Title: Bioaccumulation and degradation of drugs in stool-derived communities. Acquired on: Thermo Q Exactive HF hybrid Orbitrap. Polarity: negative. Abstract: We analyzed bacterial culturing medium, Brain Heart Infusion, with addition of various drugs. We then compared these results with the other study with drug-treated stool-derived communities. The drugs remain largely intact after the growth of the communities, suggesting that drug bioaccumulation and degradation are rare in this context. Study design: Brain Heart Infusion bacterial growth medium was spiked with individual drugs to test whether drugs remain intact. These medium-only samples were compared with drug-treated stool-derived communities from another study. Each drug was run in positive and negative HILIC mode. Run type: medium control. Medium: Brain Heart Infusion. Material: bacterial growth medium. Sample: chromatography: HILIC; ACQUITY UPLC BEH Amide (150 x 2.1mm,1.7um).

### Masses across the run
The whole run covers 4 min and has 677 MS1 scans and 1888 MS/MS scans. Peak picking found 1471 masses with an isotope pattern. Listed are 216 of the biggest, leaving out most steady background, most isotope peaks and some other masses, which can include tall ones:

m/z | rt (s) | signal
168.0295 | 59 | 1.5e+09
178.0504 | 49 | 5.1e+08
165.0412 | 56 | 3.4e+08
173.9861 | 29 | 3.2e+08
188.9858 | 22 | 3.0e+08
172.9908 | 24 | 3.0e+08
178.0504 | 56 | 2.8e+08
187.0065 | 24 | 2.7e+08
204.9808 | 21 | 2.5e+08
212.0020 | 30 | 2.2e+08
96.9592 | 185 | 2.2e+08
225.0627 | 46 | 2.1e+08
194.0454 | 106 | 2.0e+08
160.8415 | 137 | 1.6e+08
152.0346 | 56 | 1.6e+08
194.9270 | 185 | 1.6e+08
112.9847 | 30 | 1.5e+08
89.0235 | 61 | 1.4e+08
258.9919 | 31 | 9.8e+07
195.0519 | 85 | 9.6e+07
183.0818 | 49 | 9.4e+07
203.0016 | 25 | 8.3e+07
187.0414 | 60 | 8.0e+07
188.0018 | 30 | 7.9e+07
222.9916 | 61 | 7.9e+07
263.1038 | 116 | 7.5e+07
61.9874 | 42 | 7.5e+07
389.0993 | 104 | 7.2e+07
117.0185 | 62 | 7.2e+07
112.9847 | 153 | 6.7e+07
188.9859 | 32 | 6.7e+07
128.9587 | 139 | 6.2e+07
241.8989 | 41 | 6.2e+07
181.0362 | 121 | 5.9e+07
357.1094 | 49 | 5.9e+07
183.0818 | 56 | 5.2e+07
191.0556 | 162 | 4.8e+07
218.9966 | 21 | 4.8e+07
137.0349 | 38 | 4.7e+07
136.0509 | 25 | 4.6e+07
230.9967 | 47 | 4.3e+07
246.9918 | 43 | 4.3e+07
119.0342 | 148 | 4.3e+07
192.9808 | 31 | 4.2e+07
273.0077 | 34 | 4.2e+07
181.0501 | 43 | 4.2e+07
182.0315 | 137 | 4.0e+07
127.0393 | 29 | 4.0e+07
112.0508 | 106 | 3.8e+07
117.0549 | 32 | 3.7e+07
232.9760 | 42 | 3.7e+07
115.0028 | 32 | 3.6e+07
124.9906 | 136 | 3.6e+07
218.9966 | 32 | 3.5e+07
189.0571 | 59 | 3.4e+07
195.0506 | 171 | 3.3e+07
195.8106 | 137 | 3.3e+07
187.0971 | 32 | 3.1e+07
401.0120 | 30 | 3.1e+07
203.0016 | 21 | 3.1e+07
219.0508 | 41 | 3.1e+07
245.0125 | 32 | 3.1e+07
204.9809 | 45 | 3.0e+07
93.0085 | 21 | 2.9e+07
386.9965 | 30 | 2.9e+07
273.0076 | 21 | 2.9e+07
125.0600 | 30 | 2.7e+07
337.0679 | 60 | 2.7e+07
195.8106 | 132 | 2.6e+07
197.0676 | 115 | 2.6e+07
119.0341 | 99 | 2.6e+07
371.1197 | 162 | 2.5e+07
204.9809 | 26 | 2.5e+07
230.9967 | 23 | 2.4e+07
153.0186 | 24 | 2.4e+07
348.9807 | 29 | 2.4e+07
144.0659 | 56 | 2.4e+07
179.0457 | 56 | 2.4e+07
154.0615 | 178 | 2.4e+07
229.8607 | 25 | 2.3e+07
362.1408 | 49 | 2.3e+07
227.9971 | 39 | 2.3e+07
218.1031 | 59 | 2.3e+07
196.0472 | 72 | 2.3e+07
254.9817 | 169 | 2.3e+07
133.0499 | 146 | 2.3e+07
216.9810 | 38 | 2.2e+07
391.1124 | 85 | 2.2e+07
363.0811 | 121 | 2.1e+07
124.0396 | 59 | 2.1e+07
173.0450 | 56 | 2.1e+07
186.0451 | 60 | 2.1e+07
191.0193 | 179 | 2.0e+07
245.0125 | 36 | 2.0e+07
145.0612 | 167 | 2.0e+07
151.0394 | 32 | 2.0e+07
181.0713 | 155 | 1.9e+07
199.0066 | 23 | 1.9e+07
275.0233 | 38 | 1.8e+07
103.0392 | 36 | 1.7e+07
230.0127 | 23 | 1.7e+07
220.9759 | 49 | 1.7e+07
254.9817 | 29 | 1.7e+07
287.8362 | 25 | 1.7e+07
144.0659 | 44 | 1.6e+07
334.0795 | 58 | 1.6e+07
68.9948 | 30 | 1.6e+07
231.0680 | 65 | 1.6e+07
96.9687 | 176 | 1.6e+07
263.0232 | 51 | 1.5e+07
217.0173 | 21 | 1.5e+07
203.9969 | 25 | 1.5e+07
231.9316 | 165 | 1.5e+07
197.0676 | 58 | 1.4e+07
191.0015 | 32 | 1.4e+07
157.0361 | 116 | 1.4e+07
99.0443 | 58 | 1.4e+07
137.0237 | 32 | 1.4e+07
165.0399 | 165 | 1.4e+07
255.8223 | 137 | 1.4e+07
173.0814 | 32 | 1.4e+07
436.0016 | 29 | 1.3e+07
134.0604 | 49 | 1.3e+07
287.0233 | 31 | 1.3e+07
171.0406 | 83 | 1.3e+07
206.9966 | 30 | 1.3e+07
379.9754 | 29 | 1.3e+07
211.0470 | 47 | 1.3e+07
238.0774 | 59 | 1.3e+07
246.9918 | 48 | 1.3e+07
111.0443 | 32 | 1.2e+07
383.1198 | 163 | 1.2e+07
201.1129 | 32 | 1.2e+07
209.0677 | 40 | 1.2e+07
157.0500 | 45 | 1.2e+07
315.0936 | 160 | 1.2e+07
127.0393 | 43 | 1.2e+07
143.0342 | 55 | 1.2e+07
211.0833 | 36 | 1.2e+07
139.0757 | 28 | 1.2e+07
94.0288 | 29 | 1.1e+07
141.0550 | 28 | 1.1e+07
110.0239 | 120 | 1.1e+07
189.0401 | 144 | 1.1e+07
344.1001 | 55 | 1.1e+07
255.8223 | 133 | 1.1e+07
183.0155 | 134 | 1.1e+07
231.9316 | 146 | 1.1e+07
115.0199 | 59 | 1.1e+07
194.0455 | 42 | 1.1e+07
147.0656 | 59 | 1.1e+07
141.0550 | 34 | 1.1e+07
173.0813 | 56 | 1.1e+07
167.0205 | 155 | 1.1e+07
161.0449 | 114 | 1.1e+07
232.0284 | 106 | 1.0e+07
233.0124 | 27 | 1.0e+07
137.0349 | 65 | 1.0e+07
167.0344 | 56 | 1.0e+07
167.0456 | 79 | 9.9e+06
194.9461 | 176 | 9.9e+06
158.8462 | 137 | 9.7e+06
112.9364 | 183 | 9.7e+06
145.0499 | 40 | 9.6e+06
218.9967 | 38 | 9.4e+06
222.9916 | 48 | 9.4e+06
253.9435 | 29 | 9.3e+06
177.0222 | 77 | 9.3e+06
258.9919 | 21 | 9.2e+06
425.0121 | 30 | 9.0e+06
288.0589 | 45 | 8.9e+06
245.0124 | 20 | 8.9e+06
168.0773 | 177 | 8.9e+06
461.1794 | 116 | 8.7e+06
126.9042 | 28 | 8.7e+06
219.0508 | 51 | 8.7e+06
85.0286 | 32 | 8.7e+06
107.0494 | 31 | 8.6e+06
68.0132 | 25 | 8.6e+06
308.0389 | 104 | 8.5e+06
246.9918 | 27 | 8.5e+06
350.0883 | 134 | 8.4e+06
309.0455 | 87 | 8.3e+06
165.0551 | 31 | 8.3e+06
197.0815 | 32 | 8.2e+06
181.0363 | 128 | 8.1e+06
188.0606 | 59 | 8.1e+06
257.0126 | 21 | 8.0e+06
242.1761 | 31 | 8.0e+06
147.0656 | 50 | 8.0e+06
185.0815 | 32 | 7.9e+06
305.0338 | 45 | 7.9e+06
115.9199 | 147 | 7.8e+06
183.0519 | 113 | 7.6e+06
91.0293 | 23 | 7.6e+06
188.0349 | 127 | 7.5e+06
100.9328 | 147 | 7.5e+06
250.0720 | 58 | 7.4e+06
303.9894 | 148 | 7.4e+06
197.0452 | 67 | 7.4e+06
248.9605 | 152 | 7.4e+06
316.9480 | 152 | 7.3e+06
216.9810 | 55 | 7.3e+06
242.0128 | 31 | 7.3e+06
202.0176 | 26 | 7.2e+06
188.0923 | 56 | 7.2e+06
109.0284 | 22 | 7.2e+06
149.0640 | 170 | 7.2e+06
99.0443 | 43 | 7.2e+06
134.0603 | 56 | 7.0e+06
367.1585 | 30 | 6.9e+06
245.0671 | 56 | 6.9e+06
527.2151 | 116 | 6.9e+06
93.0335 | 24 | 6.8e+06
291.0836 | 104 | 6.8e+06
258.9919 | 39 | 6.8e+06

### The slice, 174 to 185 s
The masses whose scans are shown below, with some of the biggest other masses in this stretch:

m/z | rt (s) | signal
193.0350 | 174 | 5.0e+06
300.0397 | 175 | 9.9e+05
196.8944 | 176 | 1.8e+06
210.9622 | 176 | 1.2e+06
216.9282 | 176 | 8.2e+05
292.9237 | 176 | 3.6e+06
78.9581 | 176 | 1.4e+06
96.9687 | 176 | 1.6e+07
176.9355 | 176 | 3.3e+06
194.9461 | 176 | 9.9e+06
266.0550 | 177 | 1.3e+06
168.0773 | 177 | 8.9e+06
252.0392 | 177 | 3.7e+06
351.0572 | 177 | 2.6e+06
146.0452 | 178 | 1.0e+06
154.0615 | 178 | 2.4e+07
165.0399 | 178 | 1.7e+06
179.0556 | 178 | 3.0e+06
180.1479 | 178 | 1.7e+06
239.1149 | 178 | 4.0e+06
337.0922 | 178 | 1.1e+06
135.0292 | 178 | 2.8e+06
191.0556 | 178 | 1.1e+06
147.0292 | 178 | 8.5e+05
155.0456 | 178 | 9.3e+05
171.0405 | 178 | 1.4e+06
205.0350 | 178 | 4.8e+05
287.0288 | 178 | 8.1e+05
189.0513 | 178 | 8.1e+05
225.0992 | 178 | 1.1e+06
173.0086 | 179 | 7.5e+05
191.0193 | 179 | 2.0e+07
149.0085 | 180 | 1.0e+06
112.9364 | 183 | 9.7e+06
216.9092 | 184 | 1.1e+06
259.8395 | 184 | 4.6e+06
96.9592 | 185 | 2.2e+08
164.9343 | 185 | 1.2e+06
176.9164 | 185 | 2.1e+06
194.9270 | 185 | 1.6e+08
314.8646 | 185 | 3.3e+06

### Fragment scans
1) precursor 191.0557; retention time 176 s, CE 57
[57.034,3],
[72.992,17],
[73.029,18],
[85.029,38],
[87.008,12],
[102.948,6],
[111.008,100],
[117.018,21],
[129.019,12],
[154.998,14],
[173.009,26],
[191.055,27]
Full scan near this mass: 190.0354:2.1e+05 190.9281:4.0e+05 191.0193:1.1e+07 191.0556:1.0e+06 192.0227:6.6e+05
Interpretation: Fragments: 117.018 C4H5O4-, 111.008 C5H3O3-, 87.008 C3H3O3-, 85.029 C4H5O2-, 73.029 C3H5O2-, 72.992 C2HO3-. Ion formula C7H11O6-; adduct and structure open.

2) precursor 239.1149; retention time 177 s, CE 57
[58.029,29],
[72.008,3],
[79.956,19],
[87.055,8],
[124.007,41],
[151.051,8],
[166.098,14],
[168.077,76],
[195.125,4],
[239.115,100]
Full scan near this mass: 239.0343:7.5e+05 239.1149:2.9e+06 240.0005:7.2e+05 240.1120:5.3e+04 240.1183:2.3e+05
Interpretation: Fragments: 168.077 C7H10N3O2-, 58.029 C2H4NO-. Likely Anserine, Cn1cncc1CC(NC(=O)CCN)C(=O)O (C10H16N4O3, [M-H]-). Likely class: Peptidomimetics.
Possible structures for C10H16N4O3 [M-H]- (probability): Anserine, Cn1cncc1CC(NC(=O)CCN)C(=O)O (81%); Balenine, Cn1cnc(CC(NC(=O)CCN)C(=O)O)c1 (6%); 2-(3-aminopropanoylamino)-3-(4H-imidazol-4-yl)butanoic acid, CC(C1C=NC=N1)C(NC(=O)CCN)C(=O)O (5%); none of these (8%)

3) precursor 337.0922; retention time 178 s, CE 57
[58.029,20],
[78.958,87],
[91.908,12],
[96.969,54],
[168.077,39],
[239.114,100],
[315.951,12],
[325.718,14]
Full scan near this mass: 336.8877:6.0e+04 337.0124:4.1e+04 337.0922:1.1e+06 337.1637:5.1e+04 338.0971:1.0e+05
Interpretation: Precursor loses H3PO4 to 239.114. Ranked ion formulas (unconfirmed): C10H18N4O7P- 0.14; C8H23N2O8P2- 0.11. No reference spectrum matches.

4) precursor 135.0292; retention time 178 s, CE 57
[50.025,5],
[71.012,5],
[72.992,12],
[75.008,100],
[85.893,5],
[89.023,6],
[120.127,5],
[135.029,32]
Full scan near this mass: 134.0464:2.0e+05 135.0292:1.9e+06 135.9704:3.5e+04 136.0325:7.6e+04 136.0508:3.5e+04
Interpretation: Assigned product ions: 89.023 C3H5O3-, 75.008 C2H3O3-, 72.992 C2HO3-. Ion formula C4H7O5-; adduct and structure open.

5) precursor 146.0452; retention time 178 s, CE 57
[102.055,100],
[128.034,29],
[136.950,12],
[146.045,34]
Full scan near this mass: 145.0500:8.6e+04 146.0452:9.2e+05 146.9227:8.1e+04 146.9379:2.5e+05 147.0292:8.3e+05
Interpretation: Fragments: 128.034 C5H6NO3-, 102.055 C4H8NO2-. Likely formula C5H9NO4 ([M-H]-, ion C5H8NO4-).
Possible structures for C5H9NO4 [M-H]- (probability): glutamic acid, NC(CCC(=O)O)C(=O)O (38%); threo-beta-Methylaspartic acid, CC(C(=O)O)C(N)C(=O)O (11%); none of these (51%)

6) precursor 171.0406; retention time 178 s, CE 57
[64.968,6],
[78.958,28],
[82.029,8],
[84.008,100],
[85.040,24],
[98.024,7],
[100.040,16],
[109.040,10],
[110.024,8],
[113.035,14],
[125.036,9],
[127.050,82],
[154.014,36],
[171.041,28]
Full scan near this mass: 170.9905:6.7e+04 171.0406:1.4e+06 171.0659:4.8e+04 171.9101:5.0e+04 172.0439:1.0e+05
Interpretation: Fragment formulas: 154.014 C6H4NO4-, 127.050 C5H7N2O2-, 85.040 C3H5N2O-, 84.008 C3H2NO2-. Ion formula C6H7N2O4-; adduct and structure open.

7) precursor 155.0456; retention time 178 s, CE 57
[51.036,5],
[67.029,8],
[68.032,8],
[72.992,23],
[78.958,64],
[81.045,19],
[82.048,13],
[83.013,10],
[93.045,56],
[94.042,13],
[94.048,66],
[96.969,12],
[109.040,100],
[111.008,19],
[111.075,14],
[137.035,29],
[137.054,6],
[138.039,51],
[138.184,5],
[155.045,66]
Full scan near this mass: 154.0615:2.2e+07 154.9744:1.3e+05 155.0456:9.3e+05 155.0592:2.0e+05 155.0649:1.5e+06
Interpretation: Precursor loses CH2O2 to 109.040. Ion formula C6H7N2O3-; adduct and structure open. A better scan would help confirm this. The spectrum may be mixed.

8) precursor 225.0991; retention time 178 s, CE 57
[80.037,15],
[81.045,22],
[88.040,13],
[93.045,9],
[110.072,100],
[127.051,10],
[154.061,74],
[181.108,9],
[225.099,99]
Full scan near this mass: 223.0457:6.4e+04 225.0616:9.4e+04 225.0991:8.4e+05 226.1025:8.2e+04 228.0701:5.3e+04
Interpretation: Assigned product ions: 154.061 C6H8N3O2-, 110.072 C5H8N3-, 88.040 C3H6NO2-, 81.045 C4H5N2-. Likely formula C9H14N4O3 ([M-H]-, ion C9H13N4O3-). Likely class: Carboxylic acids and derivatives.
Possible structures for C9H14N4O3 [M-H]- (probability): Alanylhistidine, CC(N)C(=O)NC(Cc1cnc[nH]1)C(=O)O (42%); Carnosine, NCCC(=O)NC(Cc1cnc[nH]1)C(=O)O (34%); none of these (24%)

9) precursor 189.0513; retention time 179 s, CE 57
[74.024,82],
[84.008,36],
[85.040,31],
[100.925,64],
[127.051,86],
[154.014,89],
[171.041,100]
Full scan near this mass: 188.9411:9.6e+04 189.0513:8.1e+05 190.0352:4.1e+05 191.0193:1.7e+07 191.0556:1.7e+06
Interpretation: Precursor loses H2O to 171.041, H2O + NH3 to 154.014. Peaks explained: 171.041 C6H7N2O4-, 154.014 C6H4NO4-, 127.051 C5H7N2O2-, 85.040 C3H5N2O-, 84.008 C3H2NO2-, 74.024 C2H4NO2-. [M-H]- of C6H10N2O5; a weak lead is NC(CC(=O)O)C(=O)NCC(=O)O or something close to it. Likely class: Carboxylic acids and derivatives.

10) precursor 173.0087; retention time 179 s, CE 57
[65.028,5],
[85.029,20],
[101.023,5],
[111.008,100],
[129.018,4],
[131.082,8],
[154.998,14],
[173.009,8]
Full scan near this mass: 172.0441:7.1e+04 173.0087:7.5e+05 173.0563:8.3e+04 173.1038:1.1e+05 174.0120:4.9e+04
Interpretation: Peaks explained: 129.018 C5H5O4-, 111.008 C5H3O3-, 101.023 C4H5O3-, 85.029 C4H5O2-. Ion formula C6H5O6-; adduct and structure open.

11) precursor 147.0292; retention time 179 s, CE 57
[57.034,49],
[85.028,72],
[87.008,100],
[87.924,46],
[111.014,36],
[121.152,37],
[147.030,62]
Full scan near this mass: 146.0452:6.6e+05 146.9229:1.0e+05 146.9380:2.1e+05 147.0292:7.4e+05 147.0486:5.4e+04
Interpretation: Peaks explained: 87.008 C3H3O3-, 85.028 C4H5O2-. Ion formula C5H7O5-; adduct and structure open.

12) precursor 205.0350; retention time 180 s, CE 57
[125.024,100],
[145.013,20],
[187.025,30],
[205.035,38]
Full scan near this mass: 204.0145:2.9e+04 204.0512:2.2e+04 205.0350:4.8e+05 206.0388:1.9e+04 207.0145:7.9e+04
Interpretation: Fragment formulas: 187.025 C7H7O6-, 145.013 C5H5O5-, 125.024 C6H5O3-. Ion formula C7H9O7-; adduct and structure open.

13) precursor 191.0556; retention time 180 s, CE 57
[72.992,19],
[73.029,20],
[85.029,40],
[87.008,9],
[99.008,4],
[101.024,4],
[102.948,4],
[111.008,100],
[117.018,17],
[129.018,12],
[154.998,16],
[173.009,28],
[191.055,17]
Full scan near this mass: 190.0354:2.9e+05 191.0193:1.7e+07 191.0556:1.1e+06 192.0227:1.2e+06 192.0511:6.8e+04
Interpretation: Fragment formulas: 111.008 C5H3O3-, 85.029 C4H5O2-. Ion formula C7H11O6-; adduct and structure open.

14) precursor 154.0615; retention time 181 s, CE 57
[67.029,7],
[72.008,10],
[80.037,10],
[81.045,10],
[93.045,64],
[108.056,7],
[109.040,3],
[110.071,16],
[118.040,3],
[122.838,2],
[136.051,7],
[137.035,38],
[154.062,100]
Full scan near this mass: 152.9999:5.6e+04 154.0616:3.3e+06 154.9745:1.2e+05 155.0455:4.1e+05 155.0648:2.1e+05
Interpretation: Peaks explained: 137.035 C6H5N2O2-, 110.071 C5H8N3-, 93.045 C5H5N2-, 81.045 C4H5N2-. histidine, C6H9N3O2, [M-H]-, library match (level 2). SMILES c1(CC(N)C(=O)O)cnc[nH]1

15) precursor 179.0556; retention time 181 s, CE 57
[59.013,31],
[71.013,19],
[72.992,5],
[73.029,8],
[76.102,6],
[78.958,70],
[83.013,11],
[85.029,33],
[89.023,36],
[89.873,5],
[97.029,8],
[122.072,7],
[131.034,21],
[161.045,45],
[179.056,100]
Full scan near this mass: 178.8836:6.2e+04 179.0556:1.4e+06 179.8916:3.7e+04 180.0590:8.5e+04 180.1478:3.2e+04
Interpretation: Precursor loses H2O to 161.045. Ion formula C6H11O6-; adduct and structure open. May be an in-source fragment.

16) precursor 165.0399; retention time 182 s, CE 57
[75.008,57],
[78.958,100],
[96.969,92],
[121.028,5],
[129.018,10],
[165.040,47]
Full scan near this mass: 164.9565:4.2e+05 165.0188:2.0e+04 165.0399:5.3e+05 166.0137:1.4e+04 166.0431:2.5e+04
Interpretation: Fragments: 129.018 C5H5O4-, 75.008 C2H3O3-. Ion formula C5H9O6-; adduct and structure open. Much of the strong signal is not assigned to this ion.

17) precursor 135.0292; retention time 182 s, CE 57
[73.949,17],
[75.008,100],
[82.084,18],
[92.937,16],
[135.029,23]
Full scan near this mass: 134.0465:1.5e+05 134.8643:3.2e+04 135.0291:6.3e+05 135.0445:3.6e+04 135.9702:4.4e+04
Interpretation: Ion formula C4H7O5-; adduct and structure open.

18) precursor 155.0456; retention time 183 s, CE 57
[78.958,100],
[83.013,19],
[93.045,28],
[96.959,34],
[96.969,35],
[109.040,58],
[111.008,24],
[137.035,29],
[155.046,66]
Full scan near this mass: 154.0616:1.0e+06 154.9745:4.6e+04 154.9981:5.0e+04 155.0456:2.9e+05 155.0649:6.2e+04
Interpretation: Precursor loses H2O to 137.035, CH2O2 to 109.040. Fragment formulas: 137.035 C6H5N2O2-, 109.040 C5H5N2O-. Ion formula C6H7N2O3-; adduct and structure open.

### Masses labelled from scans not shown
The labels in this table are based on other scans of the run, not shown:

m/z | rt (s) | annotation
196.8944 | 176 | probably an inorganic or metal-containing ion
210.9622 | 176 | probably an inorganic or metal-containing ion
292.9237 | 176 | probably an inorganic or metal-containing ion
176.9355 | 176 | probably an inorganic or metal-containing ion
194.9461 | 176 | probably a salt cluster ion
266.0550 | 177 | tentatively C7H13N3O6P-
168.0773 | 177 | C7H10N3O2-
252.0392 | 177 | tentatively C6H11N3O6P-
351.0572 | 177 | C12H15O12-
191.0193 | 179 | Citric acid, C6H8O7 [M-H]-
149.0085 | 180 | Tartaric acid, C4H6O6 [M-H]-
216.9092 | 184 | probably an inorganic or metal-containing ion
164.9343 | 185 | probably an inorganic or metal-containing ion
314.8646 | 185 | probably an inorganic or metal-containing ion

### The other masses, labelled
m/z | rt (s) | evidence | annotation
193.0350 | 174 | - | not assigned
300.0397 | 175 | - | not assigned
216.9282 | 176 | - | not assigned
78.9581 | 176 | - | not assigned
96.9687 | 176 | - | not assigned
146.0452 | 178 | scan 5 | probably C5H9NO4 [M-H]-
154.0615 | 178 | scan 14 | putatively histidine, C6H9N3O2 [M-H]-
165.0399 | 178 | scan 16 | probably C5H9O6- (the spectrum may be mixed)
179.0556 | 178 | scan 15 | C6H11O6-
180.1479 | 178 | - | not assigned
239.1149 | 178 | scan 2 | likely Anserine, C10H16N4O3 [M-H]-
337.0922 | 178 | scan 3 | not assigned
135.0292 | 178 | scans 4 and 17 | C4H7O5-
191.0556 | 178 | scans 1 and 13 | C7H11O6-
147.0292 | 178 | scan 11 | C5H7O5-
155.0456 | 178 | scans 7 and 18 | probably C6H7N2O3- (the spectrum may be mixed)
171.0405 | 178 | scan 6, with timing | probably [M-H-H2O]- of the molecule that gives 189.0513 (tentatively NC(CC(=O)O)C(=O)NCC(=O)O or an isomer)
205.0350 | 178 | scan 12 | C7H9O7-
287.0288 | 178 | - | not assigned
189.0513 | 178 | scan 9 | tentatively NC(CC(=O)O)C(=O)NCC(=O)O or an isomer, C6H10N2O5 [M-H]-
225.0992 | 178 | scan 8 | probably C9H14N4O3 [M-H]-
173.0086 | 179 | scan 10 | C6H5O6-
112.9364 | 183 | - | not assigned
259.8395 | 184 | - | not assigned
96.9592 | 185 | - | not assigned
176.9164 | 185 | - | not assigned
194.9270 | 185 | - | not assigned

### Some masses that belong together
- At 178 s, 2 masses probably come from one molecule, tentatively NC(CC(=O)O)C(=O)NCC(=O)O or an isomer (C6H10N2O5): 189.0513 [M-H]- and 171.0405 [M-H-H2O]-.